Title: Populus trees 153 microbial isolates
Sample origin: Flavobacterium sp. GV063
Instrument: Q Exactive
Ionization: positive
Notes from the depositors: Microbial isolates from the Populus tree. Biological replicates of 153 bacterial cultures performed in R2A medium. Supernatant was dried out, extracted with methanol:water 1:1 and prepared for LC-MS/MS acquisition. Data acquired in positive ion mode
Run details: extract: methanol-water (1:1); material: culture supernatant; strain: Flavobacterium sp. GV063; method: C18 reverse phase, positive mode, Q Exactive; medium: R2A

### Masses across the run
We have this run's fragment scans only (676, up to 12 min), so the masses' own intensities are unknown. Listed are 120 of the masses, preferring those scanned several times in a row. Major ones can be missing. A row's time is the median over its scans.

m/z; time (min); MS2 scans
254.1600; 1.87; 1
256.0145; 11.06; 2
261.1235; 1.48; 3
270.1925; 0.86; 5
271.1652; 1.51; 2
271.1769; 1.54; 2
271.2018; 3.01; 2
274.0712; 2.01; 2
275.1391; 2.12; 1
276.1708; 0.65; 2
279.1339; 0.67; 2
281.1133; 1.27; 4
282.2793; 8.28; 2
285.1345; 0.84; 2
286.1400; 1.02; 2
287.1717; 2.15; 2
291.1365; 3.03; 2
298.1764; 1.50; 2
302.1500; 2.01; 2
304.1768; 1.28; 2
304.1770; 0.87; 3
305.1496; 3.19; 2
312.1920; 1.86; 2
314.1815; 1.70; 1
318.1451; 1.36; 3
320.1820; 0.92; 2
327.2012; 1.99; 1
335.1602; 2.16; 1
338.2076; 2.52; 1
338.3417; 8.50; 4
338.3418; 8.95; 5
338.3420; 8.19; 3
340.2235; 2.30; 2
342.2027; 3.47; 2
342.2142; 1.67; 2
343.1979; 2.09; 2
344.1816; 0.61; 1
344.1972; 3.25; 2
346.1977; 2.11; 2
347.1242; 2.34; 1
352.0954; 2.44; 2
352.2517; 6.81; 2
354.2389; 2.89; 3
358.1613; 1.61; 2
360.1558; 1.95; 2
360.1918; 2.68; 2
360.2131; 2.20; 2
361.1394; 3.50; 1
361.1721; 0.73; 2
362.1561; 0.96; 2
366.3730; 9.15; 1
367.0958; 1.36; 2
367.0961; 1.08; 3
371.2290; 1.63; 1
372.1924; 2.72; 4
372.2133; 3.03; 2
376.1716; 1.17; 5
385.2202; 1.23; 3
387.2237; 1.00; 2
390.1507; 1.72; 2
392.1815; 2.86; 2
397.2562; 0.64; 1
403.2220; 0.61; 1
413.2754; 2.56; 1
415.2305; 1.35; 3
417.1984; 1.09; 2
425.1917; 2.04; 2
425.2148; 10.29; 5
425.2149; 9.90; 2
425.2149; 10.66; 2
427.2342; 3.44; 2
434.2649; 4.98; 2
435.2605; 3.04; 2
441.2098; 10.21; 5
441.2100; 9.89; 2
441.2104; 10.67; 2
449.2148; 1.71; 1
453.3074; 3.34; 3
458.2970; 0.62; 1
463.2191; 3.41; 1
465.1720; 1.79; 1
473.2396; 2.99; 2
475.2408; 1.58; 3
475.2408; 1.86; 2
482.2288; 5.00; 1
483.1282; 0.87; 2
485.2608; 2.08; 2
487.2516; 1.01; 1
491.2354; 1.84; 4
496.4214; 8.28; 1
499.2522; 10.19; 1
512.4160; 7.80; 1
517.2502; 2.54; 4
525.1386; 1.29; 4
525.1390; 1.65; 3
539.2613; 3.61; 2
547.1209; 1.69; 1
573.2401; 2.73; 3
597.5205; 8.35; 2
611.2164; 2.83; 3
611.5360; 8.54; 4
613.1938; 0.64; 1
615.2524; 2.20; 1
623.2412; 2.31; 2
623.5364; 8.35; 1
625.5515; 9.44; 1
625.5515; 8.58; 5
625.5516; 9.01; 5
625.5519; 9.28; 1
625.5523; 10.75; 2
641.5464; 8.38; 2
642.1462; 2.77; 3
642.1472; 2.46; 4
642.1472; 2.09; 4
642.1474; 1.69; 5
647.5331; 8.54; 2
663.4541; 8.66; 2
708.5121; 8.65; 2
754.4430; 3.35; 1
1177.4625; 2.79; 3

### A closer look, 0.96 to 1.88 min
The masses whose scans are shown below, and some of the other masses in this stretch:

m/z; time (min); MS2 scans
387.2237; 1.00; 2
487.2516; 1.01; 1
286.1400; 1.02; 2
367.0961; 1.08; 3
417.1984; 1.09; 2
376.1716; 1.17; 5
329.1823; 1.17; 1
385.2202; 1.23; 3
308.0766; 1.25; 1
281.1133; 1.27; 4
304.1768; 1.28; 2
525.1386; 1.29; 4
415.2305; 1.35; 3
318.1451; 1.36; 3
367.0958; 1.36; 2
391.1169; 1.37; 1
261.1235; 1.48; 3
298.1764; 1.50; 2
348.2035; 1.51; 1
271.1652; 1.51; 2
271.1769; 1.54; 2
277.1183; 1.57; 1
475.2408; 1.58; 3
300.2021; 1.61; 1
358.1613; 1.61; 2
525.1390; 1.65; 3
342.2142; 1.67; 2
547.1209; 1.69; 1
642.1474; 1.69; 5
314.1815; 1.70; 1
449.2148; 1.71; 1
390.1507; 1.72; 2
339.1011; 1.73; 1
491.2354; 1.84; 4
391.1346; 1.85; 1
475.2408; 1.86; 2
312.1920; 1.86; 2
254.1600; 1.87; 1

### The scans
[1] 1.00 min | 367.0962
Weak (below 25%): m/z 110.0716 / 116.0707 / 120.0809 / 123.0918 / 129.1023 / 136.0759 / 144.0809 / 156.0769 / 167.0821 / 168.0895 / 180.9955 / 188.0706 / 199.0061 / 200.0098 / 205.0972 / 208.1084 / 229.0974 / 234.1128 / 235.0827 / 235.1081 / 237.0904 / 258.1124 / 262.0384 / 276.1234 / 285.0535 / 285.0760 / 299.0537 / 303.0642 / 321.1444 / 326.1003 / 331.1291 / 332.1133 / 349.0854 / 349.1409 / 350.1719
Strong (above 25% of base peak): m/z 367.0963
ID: Small ions: 167.0821 C8H11N2O2+, 156.0769 C6H10N3O2+, 144.0809 C10H10N+, 136.0759 C8H10NO+, 129.1023 C6H13N2O+, 123.0918 C7H11N2+, 120.0809 C8H10N+, 116.0707 C5H10NO2+, 110.0716 C5H8N3+.

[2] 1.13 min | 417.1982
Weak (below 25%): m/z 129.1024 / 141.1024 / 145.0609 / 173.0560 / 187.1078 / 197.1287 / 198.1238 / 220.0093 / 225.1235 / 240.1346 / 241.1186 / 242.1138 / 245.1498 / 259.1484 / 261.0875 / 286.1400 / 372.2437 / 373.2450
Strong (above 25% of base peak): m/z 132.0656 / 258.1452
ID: C17H29N4O8+; most likely C17H28N4O8 as [M+H]+. No structure assigned.
Structure candidates for C17H28N4O8 [M+H]+, most likely first: CCC(C)C(NC(=O)C(CC(=O)O)NC(=O)CN)C(=O)N1CC(O)CC1C(=O)O (in silico) (0.15) | not listed (0.85)
Annotated peaks: 129.1024 = C6H13N2O+ | 132.0656 = C5H10NO3+ | 141.1024 = C7H13N2O+ | 173.0560 = C6H9N2O4+ | 240.1346 = C11H18N3O3+ | 241.1186 = C11H17N2O4+ | 245.1498 = C11H21N2O4+ | 258.1452 = C11H20N3O4+ | 286.1400 = C12H20N3O5+

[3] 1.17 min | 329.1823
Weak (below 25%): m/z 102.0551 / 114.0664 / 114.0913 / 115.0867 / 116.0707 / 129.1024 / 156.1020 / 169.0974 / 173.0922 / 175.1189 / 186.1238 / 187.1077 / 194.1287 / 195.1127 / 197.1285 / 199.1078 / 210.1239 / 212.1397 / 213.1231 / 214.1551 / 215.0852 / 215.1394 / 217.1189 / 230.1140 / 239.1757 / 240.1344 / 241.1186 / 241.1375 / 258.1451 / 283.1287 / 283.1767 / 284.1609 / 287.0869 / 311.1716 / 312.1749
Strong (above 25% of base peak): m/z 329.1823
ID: Ion formula probably C14H25N4O5+.
Annotated peaks: 102.0551 = C4H8NO2+ | 114.0664 = C4H8N3O+ | 114.0913 = C6H12NO+ | 115.0867 = C5H11N2O+ | 116.0707 = C5H10NO2+ | 129.1024 = C6H13N2O+ | 156.1020 = C8H14NO2+ | 169.0974 = C8H13N2O2+ | 173.0922 = C7H13N2O3+ | 175.1189 = C6H15N4O2+ | 186.1238 = C8H16N3O2+ | 187.1077 = C8H15N2O3+ | 194.1287 = C10H16N3O+ | 195.1127 = C10H15N2O2+ | 197.1285 = C10H17N2O2+ | 199.1078 = C9H15N2O3+ | 210.1239 = C10H16N3O2+ | 212.1397 = C10H18N3O2+ | 213.1231 = C10H17N2O3+ | 214.1551 = C10H20N3O2+ | 215.1394 = C10H19N2O3+ | 217.1189 = C9H17N2O4+ | 230.1140 = C9H16N3O4+ | 239.1757 = C13H23N2O2+ | 240.1344 = C11H18N3O3+ | 241.1186 = C11H17N2O4+ | 258.1451 = C11H20N3O4+ | 283.1287 = C13H19N2O5+ | 283.1767 = C13H23N4O3+ | 284.1609 = C13H22N3O4+ | 311.1716 = C14H23N4O4+ | 329.1823 = C14H25N4O5+ precursor

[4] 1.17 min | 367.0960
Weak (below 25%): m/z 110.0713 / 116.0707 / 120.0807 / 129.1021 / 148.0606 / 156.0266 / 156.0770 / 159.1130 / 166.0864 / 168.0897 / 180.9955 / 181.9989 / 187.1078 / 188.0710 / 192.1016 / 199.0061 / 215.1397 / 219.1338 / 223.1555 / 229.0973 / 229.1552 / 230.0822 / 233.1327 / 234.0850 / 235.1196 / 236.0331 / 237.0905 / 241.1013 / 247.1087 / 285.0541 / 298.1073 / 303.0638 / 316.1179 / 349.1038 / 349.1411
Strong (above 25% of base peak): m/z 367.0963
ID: Small ions: 159.1130 C7H15N2O2+, 156.0770 C6H10N3O2+, 148.0606 C5H10NO4+, 129.1021 C6H13N2O+, 116.0707 C5H10NO2+, 110.0713 C5H8N3+.

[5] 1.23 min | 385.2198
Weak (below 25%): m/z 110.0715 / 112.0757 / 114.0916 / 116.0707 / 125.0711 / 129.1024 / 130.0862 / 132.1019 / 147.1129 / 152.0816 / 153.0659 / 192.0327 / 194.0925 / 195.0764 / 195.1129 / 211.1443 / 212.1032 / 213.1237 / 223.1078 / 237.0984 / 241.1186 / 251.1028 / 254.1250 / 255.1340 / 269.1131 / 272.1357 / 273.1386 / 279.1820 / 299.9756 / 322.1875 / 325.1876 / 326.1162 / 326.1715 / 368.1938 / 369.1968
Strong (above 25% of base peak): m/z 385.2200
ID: Losses from the precursor: NH3 to 368.1938. Small ions: 153.0659 C7H9N2O2+, 147.1129 C6H15N2O2+, 132.1019 C6H14NO2+, 130.0862 C6H12NO2+, 129.1024 C6H13N2O+, 116.0707 C5H10NO2+, 112.0757 C6H10NO+.

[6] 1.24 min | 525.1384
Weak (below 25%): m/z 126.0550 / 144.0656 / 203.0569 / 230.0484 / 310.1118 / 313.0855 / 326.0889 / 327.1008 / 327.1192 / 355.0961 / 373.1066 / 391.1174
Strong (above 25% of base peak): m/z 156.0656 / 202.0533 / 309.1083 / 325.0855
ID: Small ions: 156.0656 C7H10NO3+, 144.0656 C6H10NO3+, 126.0550 C6H8NO2+.

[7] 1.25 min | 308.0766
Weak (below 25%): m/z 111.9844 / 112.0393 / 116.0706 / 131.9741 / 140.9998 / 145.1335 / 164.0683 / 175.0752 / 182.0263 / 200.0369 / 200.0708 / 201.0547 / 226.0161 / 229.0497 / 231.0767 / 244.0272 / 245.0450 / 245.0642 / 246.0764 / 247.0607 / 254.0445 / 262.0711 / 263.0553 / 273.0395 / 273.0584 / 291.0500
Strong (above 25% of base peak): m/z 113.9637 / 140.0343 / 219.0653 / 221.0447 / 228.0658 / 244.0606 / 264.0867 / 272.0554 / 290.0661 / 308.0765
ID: C14H14NO7+; most likely C14H13NO7 as [M+H]+. No structure assigned.
Annotated peaks: 140.0343 = C6H6NO3+ | 200.0708 = C12H10NO2+ | 201.0547 = C12H9O3+ | 219.0653 = C12H11O4+ | 221.0447 = C11H9O5+ | 228.0658 = C13H10NO3+ | 229.0497 = C13H9O4+ | 244.0606 = C13H10NO4+ | 245.0450 = C13H9O5+ | 246.0764 = C13H12NO4+ | 254.0445 = C14H8NO4+ | 262.0711 = C13H12NO5+ | 263.0553 = C13H11O6+ | 264.0867 = C13H14NO5+ | 272.0554 = C14H10NO5+ | 273.0395 = C14H9O6+ | 290.0661 = C14H12NO6+ | 291.0500 = C14H11O7+ | 308.0765 = C14H14NO7+ precursor

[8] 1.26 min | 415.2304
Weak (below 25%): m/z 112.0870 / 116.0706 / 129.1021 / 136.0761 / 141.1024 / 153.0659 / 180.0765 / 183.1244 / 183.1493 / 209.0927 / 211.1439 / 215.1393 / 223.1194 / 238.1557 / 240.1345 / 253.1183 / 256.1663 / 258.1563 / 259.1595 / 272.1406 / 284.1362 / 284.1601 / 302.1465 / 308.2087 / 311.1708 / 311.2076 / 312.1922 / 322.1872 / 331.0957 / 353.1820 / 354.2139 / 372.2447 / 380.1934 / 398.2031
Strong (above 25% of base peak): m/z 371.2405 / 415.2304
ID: Losses from the precursor: CO2 to 371.2405. Tentative formulas, best first: C17H31N6O6+, score 0.78. The first would be C17H30N6O6 as [M+H]+. Assuming C17H31N6O6+: peaks explained: 380.1934 C17H26N5O5+, 371.2405 C16H31N6O4+, 354.2139 C16H28N5O4+, 322.1872 C15H24N5O3+, 312.1922 C15H26N3O4+, 302.1465 C11H20N5O5+, 284.1601 C13H22N3O4+, 284.1362 C11H18N5O4+, 258.1563 C10H20N5O3+, 215.1393 C10H19N2O3+, 211.1439 C11H19N2O2+, 183.1244 C8H15N4O+, 141.1024 C7H13N2O+, 129.1021 C6H13N2O+, 116.0706 C5H10NO2+, 112.0870 C5H10N3+.

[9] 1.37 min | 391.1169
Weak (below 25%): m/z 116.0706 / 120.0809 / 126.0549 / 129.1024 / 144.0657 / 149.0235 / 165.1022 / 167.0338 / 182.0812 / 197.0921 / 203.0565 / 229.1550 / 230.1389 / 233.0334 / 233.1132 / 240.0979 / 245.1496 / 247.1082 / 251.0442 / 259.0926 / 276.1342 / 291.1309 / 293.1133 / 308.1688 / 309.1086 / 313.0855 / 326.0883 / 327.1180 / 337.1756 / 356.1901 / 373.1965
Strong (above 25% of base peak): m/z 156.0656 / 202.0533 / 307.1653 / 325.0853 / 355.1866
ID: Small ions: 156.0656 C7H10NO3+, 144.0657 C6H10NO3+, 129.1024 C6H13N2O+, 126.0549 C6H8NO2+, 120.0809 C8H10N+, 116.0706 C5H10NO2+.

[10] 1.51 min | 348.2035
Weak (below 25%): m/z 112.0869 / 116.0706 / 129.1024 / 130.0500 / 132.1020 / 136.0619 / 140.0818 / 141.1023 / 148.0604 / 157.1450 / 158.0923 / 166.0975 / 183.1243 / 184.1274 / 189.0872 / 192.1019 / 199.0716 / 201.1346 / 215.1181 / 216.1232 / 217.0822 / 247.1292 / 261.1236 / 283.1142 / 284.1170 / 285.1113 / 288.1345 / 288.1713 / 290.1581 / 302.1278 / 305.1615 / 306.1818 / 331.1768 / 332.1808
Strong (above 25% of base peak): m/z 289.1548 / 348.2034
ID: Ion C17H26N5O3+; neutral C17H25N5O3, RDBE 8; structure open.
Annotated peaks: 112.0869 = C5H10N3+ | 130.0500 = C5H8NO3+ | 136.0619 = C5H6N5+ | 140.0818 = C6H10N3O+ | 141.1023 = C7H13N2O+ | 157.1450 = C7H17N4+ | 158.0923 = C6H12N3O2+ | 183.1243 = C8H15N4O+ | 192.1019 = C11H14NO2+ | 201.1346 = C8H17N4O2+ | 215.1181 = C13H15N2O+ | 261.1236 = C14H17N2O3+ | 288.1345 = C15H18N3O3+ | 288.1713 = C16H22N3O2+ | 289.1548 = C16H21N2O3+ | 305.1615 = C15H21N4O3+ | 331.1768 = C17H23N4O3+ | 348.2034 = C17H26N5O3+ precursor

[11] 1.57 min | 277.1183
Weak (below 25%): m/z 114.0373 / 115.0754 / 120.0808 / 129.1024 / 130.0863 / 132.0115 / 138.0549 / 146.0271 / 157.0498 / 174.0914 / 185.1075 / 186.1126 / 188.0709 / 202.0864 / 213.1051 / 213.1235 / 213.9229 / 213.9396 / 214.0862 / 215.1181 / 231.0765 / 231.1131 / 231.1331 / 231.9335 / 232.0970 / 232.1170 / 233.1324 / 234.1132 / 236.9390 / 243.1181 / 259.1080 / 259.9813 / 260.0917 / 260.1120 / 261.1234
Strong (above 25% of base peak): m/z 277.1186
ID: Composition C14H17N2O4+; not identified further.
Annotated peaks: 129.1024 = C6H13N2O+ | 130.0863 = C6H12NO2+ | 138.0549 = C7H8NO2+ | 185.1075 = C12H13N2+ | 188.0709 = C11H10NO2+ | 202.0864 = C12H12NO2+ | 214.0862 = C13H12NO2+ | 231.0765 = C12H11N2O3+ | 231.1131 = C13H15N2O2+ | 232.0970 = C13H14NO3+ | 234.1132 = C13H16NO3+ | 259.1080 = C14H15N2O3+ | 260.0917 = C14H14NO4+ | 277.1186 = C14H17N2O4+ precursor

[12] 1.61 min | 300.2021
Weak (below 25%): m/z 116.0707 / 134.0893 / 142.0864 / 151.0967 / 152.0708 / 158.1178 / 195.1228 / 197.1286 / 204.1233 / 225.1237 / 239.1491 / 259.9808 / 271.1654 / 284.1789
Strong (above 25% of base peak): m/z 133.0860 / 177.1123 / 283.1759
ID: Best structure, with high confidence: Hexaethylene glycol, OCCOCCOCCOCCOCCOCCO (C12H26O7, [M+NH4]+). Class: Organooxygen compounds.
Structure candidates for C12H26O7 [M+NH4]+, most likely first: Hexaethylene glycol, OCCOCCOCCOCCOCCOCCO (0.96) | not listed (0.04)
Annotated peaks: 133.0860 = C6H13O3+ | 152.0708 = C8H10NO2+ | 195.1228 = C8H19O5+ | 239.1491 = C10H23O6+ | 283.1759 = C12H27O7+

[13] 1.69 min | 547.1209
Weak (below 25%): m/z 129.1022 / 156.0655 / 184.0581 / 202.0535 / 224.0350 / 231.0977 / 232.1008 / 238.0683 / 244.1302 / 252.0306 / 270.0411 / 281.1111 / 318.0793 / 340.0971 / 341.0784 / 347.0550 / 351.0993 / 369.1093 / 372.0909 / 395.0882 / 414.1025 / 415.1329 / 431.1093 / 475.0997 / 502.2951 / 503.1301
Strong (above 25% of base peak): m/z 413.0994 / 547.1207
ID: Tentative formulas, best first: C25H27N2O8S2+, score 0.32; C16H29N4O13P2+, score 0.14.

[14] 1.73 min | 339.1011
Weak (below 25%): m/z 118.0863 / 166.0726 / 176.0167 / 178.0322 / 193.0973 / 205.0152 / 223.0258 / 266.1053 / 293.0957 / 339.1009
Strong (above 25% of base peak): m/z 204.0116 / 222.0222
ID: Losses from the precursor: CH2O2 to 293.0957. Small ions: 118.0863 C5H12NO2+.

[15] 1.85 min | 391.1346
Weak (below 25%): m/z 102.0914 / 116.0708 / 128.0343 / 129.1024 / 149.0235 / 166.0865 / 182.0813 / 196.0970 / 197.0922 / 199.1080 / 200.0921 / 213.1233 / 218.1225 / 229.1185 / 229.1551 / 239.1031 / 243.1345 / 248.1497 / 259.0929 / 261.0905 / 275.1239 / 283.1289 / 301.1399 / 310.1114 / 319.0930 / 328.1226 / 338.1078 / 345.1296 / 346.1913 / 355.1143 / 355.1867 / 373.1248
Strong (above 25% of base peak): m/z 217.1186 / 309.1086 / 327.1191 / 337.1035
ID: C15H23N2O10+; most likely C15H22N2O10 as [M+H]+. No structure assigned. Class: Carboxylic acids and derivatives.
Annotated peaks: 102.0914 = C5H12NO+ | 116.0708 = C5H10NO2+ | 129.1024 = C6H13N2O+ | 149.0235 = C8H5O3+ | 182.0813 = C9H12NO3+ | 199.1080 = C9H15N2O3+ | 200.0921 = C9H14NO4+ | 217.1186 = C9H17N2O4+ | 229.1185 = C10H17N2O4+ | 243.1345 = C11H19N2O4+ | 301.1399 = C13H21N2O6+ | 309.1086 = C14H17N2O6+ | 319.0930 = C15H15N2O6+ | 327.1191 = C14H19N2O7+ | 337.1035 = C15H17N2O7+ | 345.1296 = C14H21N2O8+ | 355.1143 = C15H19N2O8+

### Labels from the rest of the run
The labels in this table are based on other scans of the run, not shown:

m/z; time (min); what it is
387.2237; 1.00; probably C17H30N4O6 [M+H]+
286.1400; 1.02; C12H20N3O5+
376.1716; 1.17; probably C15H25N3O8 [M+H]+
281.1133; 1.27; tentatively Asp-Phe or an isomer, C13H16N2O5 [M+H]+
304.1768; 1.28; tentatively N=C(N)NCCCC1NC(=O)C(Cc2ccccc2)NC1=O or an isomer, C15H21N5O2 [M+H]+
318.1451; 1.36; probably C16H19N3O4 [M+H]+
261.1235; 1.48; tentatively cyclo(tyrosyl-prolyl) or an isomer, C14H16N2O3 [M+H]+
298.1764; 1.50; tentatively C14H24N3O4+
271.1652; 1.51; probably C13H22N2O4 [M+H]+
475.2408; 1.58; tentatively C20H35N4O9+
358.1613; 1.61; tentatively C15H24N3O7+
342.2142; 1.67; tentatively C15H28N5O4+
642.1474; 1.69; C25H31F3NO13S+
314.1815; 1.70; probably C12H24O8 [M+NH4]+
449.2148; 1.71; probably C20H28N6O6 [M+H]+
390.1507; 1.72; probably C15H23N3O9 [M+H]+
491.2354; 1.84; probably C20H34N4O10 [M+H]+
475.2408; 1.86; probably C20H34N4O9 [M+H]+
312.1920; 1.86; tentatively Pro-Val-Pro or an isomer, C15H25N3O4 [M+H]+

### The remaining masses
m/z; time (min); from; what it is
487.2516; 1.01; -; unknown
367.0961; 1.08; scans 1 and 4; unknown
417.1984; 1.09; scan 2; probably C17H28N4O8 [M+H]+
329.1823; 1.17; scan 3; tentatively C14H25N4O5+
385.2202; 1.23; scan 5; unknown
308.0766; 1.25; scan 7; probably C14H13NO7 [M+H]+
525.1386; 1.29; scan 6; unknown
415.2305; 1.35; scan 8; unknown
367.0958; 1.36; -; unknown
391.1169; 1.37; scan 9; unknown
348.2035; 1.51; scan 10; C17H26N5O3+
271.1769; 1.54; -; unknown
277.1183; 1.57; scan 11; C14H17N2O4+
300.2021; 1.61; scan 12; Hexaethylene glycol, C12H26O7 [M+NH4]+, usually a lab contaminant
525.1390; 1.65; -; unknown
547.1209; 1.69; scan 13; unknown
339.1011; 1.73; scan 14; unknown
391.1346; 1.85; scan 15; probably C15H22N2O10 [M+H]+
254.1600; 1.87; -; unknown